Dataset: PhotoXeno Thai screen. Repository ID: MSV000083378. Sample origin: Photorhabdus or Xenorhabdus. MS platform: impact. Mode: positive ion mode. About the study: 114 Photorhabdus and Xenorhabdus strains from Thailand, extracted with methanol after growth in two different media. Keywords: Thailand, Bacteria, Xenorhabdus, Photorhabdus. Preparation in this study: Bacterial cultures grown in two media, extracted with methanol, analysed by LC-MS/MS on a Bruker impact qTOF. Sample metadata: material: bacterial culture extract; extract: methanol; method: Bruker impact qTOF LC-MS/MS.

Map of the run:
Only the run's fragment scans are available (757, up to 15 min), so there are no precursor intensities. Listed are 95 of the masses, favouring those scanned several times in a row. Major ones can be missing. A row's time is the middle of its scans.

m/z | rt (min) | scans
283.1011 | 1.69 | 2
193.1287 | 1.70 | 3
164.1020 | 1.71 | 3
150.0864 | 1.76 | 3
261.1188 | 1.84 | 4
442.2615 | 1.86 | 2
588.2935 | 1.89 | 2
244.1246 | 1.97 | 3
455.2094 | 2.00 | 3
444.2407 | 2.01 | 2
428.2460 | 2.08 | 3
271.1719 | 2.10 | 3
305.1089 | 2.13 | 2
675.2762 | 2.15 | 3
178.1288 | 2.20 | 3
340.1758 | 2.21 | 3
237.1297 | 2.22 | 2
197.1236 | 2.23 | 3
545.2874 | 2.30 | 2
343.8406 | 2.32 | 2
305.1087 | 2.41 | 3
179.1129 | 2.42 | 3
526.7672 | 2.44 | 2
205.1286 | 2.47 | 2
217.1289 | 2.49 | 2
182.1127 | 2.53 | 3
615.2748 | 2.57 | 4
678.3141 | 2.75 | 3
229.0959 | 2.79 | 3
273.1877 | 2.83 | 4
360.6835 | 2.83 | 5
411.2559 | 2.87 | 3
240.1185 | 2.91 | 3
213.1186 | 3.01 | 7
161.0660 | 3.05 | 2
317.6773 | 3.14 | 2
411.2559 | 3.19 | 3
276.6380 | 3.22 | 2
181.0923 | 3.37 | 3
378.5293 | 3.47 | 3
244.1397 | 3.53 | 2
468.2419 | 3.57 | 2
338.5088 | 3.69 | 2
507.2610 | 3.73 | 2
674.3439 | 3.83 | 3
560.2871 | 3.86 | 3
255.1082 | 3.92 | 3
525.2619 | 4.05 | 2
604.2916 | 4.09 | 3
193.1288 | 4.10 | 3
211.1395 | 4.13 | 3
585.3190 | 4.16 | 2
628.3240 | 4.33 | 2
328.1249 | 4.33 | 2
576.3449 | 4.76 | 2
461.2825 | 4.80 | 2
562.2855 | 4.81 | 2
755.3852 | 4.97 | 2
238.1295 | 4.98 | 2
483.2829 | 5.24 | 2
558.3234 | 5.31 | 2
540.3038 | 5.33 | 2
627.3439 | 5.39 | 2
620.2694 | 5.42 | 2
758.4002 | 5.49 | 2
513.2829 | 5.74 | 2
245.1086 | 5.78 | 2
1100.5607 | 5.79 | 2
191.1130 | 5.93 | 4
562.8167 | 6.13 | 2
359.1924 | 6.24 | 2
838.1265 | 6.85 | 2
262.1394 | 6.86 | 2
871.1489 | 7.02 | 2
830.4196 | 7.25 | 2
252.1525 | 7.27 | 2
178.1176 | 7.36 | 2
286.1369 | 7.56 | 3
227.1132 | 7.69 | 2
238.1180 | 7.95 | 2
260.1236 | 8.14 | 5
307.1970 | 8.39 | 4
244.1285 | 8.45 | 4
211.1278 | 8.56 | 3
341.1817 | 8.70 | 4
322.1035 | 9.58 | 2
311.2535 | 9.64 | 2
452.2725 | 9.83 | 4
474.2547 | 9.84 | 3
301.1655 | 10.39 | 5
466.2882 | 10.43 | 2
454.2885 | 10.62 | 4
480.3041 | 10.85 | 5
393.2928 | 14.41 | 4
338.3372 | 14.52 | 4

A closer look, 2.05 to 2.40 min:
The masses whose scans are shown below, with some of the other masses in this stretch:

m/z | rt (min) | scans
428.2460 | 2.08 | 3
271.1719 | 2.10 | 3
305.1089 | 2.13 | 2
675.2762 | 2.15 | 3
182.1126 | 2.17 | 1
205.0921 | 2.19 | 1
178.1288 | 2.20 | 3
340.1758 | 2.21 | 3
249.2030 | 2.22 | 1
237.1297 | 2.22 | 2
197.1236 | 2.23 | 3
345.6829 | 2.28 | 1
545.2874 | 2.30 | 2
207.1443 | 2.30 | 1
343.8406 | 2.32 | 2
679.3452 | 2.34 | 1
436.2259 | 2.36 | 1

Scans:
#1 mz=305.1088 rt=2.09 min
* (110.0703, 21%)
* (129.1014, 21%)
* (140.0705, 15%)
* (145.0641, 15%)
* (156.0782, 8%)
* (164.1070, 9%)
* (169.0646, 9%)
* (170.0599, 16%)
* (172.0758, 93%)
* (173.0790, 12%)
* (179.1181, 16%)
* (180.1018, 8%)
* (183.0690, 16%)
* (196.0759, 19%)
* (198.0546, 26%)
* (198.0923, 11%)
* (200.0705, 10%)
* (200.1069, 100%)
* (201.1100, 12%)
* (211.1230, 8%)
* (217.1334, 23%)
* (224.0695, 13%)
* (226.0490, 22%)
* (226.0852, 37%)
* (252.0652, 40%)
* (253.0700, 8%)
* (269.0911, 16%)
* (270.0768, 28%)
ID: Unassigned.

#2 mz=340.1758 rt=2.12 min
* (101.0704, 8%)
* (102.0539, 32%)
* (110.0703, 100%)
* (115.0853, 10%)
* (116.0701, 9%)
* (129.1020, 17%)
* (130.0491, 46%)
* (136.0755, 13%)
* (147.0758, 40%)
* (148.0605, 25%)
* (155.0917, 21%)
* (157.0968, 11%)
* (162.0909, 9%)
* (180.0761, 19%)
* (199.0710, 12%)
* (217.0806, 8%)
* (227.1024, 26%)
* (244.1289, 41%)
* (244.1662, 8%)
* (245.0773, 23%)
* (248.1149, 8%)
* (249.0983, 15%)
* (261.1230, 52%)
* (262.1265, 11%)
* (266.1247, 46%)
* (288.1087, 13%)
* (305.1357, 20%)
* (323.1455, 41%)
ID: Fragments with one fitting formula: 116.0701 C5H10NO2+, 115.0853 C5H11N2O+, 102.0539 C4H8NO2+, 101.0704 C4H9N2O+. Candidate ion formulas, none certain: C18H22N5O2+, score 0.28.

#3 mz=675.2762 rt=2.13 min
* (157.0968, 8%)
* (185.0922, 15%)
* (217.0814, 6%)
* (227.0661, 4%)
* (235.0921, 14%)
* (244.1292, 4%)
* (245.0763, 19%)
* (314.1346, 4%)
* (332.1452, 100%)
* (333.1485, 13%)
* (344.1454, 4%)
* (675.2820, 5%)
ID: The ion is C27H43N6O14+. Confidence 0.99.
Peaks:
- 675.2820 C27H43N6O14+ (precursor)
- 185.0922 C8H13N2O3+
- 157.0968 C7H13N2O2+

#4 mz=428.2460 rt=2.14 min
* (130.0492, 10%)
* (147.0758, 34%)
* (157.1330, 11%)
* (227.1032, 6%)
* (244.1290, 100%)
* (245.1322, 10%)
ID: Likely formula C19H33N5O6 ([M+H]+, ion C19H34N5O6+). Confidence 1.00. Class: Polypeptides.
Peaks:
- 244.1290 C10H18N3O4+
- 157.1330 C8H17N2O+
- 147.0758 C5H11N2O3+
- 130.0492 C5H8NO3+
Structure candidates for C19H33N5O6 [M+H]+, most likely first:
- CCC(C)C(NC(=O)C(C)N)C(=O)N1CCCC1C(=O)NC(CCC(N)=O)C(=O)O (in silico): 0.13
- CC(C)CC(NC(=O)C(C)N)C(=O)N1CCCC1C(=O)NC(CCC(N)=O)C(=O)O (in silico): 0.08
- not listed: 0.79

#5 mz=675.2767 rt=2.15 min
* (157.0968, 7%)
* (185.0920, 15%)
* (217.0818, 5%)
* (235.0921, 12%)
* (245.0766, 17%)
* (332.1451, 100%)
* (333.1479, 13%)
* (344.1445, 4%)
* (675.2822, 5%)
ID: Likely formula C27H42N6O14 ([M+H]+, ion C27H43N6O14+). Confidence 0.99. Class: Polypeptides.
Peaks:
- 675.2822 C27H43N6O14+ (precursor)
- 185.0920 C8H13N2O3+
- 157.0968 C7H13N2O2+

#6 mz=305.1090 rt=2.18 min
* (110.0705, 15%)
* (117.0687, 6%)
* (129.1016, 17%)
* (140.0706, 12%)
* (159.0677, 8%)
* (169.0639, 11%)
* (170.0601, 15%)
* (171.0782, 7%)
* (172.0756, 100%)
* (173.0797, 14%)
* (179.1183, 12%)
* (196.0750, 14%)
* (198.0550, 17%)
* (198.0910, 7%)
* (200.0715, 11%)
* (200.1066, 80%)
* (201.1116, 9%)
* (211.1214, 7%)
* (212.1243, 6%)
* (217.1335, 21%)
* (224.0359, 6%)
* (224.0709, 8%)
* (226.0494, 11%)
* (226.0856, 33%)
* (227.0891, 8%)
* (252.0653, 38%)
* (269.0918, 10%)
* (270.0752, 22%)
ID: Candidate ion formulas, none certain: C15H17N2O5+, score 0.10.

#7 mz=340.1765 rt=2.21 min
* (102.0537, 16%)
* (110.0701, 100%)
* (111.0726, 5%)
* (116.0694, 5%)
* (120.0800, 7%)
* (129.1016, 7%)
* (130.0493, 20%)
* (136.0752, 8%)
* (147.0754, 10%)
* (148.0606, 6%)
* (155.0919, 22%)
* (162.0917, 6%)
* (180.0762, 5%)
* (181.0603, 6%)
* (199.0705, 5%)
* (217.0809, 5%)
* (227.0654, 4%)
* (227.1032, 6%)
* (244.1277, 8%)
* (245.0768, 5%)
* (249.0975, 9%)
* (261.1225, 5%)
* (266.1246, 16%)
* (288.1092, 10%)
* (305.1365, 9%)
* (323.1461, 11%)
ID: Likely metal adduct ion. Confidence 0.62.

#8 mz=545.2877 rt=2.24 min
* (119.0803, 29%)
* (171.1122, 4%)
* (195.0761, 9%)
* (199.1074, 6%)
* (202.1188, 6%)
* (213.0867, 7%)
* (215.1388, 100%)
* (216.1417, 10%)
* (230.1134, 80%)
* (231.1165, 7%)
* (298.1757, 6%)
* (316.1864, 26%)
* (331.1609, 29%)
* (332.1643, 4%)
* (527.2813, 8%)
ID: Likely formula C23H40N6O9 ([M+H]+, ion C23H41N6O9+). Confidence 0.99. Class: Carboxylic acids and derivatives.
Peaks:
- 527.2813 C23H39N6O8+ (H2O lost)
- 331.1609 C13H23N4O6+
- 230.1134 C9H16N3O4+
- 215.1388 C10H19N2O3+
- 199.1074 C9H15N2O3+
- 195.0761 C9H11N2O3+
- 171.1122 C8H15N2O2+
- 119.0803 C4H11N2O2+
Structure candidates for C23H40N6O9 [M+H]+, most likely first:
- CC(C)C(NC(=O)C1CCCN1C(=O)C(NC(=O)C(CCC(N)=O)NC(=O)C(N)C(C)O)C(C)O)C(=O)O (in silico): 0.22
- not listed: 0.78

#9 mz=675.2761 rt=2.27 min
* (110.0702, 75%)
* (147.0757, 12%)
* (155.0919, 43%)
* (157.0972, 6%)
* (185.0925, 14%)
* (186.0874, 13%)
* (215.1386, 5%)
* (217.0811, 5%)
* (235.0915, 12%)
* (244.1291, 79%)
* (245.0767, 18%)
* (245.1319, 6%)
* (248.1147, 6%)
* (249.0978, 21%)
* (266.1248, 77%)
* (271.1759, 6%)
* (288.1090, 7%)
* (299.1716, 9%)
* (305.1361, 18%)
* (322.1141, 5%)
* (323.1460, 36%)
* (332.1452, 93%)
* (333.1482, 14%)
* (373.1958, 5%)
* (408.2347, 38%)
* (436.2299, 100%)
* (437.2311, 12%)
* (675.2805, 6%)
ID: Likely formula C27H42N6O14 ([M+H]+, ion C27H43N6O14+). Confidence 0.89. Class: Polypeptides. A better scan would help confirm this.
Peaks:
- 675.2805 C27H43N6O14+ (precursor)
- 215.1386 C10H19N2O3+
- 186.0874 C7H12N3O3+
- 185.0925 C8H13N2O3+
- 155.0919 C6H11N4O+
- 147.0757 C5H11N2O3+
- 110.0702 C5H8N3+

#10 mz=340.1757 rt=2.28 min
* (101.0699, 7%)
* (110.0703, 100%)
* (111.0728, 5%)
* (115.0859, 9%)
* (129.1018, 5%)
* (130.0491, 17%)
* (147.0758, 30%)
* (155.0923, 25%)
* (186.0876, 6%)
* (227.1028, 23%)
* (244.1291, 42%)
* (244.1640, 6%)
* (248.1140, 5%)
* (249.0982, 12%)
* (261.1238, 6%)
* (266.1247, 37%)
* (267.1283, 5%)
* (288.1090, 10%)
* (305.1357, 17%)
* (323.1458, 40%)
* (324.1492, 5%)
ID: Fragments with one fitting formula: 115.0859 C5H11N2O+, 101.0699 C4H9N2O+. Candidate ion formulas, none certain: C18H22N5O2+, score 0.40.

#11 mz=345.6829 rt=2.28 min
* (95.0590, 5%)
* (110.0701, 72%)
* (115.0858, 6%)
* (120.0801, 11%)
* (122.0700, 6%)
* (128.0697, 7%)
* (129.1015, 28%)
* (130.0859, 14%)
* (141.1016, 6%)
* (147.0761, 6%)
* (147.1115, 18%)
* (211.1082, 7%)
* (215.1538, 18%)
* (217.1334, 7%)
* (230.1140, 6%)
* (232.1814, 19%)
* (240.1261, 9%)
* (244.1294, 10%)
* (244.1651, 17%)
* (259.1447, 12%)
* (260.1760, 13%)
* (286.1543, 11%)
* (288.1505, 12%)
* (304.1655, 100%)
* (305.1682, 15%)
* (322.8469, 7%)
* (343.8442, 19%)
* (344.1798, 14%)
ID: Fragments with one fitting formula: 115.0858 C5H11N2O+.

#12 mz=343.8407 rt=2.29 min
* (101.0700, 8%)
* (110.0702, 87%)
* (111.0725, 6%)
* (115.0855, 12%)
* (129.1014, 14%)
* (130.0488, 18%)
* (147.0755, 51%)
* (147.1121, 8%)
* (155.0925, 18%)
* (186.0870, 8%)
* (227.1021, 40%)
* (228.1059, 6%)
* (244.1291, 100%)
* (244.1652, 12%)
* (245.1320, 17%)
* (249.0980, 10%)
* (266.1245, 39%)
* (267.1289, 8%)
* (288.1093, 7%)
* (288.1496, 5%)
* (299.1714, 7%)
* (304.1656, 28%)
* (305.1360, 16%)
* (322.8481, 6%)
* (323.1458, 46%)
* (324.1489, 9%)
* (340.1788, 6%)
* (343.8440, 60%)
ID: Fragments with one fitting formula: 115.0855 C5H11N2O+, 101.0700 C4H9N2O+.

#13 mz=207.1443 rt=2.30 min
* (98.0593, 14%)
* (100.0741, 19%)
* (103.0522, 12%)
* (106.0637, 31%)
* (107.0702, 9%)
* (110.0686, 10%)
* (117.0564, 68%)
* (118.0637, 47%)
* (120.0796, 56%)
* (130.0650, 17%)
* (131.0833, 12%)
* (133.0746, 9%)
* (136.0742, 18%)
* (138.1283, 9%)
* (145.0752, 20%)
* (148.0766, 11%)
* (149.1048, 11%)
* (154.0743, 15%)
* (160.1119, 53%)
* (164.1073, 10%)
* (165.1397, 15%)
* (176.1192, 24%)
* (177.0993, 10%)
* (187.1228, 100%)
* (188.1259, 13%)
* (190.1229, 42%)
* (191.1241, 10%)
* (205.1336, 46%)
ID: Unassigned.

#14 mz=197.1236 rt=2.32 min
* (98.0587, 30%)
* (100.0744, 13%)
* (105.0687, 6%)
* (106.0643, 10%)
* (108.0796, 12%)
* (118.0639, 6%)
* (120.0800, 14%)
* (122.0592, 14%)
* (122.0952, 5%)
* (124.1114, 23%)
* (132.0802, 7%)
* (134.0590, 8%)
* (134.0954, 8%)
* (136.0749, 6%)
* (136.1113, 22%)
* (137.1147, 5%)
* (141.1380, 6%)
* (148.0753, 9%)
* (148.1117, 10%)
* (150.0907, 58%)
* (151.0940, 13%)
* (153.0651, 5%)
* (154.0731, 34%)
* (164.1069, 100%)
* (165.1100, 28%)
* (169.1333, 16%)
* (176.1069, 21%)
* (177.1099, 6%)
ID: Fragments with one fitting formula: 141.1380 C8H17N2+.

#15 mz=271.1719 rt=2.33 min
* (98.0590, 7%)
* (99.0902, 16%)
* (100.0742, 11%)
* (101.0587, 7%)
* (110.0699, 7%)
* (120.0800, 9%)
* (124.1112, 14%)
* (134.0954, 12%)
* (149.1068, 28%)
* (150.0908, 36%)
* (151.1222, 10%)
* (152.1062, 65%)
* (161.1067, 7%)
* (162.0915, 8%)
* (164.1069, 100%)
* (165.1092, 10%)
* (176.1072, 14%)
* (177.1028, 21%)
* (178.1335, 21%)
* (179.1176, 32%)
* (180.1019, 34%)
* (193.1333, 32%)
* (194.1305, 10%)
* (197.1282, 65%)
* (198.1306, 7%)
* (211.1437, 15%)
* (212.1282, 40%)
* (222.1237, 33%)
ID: Fragments with one fitting formula: 99.0902 C5H11N2+.

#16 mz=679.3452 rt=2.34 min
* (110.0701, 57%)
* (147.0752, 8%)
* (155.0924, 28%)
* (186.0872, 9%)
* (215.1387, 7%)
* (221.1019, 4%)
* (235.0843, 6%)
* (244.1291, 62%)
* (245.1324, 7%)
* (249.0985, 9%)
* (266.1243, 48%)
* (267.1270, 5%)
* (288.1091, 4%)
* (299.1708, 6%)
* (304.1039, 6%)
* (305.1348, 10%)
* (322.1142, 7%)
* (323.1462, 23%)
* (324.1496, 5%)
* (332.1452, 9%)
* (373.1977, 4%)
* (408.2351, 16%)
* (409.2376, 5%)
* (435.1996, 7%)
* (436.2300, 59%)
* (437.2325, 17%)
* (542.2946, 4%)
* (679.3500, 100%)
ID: Likely formula C29H46N10O9 ([M+H]+, ion C29H47N10O9+). Confidence 0.98. Class: Polypeptides.
Peaks:
- 679.3500 C29H47N10O9+ (precursor)
- 235.0843 C15H11N2O+
- 215.1387 C10H19N2O3+
- 186.0872 C7H12N3O3+
- 155.0924 C6H11N4O+
- 147.0752 C5H11N2O3+
- 110.0701 C5H8N3+
Structure candidates for C29H46N10O9 [M+H]+, most likely first:
- CC(C)CC(NC(=O)CNC(=O)C(CCC(N)=O)NC(=O)C(N)Cc1cnc[nH]1)C(=O)N1CCCC1C(=O)NC(CCC(N)=O)C(=O)O: 0.46
- CCC(C)C(NC(=O)CNC(=O)C(CCC(N)=O)NC(=O)C(N)Cc1cnc[nH]1)C(=O)N1CCCC1C(=O)NC(CCC(N)=O)C(=O)O (in silico): 0.05
- not listed: 0.49

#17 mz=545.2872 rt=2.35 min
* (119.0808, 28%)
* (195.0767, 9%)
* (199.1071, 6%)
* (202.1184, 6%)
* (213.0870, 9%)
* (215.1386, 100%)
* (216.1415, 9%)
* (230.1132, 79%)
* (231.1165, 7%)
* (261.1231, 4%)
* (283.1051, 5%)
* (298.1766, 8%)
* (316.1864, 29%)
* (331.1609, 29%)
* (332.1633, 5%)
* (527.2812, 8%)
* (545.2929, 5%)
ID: Likely formula C23H40N6O9 ([M+H]+, ion C23H41N6O9+). Confidence 0.99. Class: Carboxylic acids and derivatives.
Peaks:
- 545.2929 C23H41N6O9+ (precursor)
- 527.2812 C23H39N6O8+ (H2O lost)
- 331.1609 C13H23N4O6+
- 230.1132 C9H16N3O4+
- 215.1386 C10H19N2O3+
- 202.1184 C8H16N3O3+
- 199.1071 C9H15N2O3+
- 195.0767 C9H11N2O3+
- 119.0808 C4H11N2O2+
Structure candidates for C23H40N6O9 [M+H]+, most likely first:
- CC(C)C(NC(=O)C1CCCN1C(=O)C(NC(=O)C(CCC(N)=O)NC(=O)C(N)C(C)O)C(C)O)C(=O)O (in silico): 0.22
- not listed: 0.78

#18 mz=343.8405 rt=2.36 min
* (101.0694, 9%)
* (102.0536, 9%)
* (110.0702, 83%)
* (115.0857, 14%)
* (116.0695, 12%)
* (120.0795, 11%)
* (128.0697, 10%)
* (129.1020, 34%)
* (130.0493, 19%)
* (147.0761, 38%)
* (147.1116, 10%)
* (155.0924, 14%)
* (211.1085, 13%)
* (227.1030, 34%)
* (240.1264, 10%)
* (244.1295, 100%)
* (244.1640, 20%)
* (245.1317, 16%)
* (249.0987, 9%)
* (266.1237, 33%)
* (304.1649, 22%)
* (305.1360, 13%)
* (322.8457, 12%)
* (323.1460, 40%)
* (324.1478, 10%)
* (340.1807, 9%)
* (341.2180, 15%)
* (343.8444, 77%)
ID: Fragments with one fitting formula: 116.0695 C5H10NO2+, 115.0857 C5H11N2O+, 102.0536 C4H8NO2+, 101.0694 C4H9N2O+.

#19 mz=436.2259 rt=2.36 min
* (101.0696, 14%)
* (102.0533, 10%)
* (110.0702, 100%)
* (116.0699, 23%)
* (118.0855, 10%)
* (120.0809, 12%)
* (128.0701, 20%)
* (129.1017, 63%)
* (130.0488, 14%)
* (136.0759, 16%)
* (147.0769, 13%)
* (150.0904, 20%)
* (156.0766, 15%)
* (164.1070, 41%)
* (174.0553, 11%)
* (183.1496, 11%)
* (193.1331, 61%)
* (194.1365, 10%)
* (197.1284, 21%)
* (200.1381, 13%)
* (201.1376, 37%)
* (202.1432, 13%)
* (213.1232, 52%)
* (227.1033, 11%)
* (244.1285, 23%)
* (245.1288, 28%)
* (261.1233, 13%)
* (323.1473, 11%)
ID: Fragments with one fitting formula: 118.0855 C5H12NO2+, 116.0699 C5H10NO2+, 102.0533 C4H8NO2+, 101.0696 C4H9N2O+.

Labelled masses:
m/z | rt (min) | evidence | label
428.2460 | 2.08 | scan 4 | probably C19H33N5O6 [M+H]+
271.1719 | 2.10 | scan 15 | no label
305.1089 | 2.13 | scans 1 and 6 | no label
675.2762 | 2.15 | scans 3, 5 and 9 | probably C27H42N6O14 [M+H]+
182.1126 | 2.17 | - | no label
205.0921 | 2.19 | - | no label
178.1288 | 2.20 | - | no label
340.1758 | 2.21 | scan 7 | probably a metal adduct ion
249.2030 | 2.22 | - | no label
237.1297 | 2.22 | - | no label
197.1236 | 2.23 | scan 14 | no label
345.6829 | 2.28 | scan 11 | no label
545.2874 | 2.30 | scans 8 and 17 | probably C23H40N6O9 [M+H]+
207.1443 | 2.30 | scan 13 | no label
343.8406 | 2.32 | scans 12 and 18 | no label
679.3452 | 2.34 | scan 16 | probably C29H46N10O9 [M+H]+
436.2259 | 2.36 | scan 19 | no label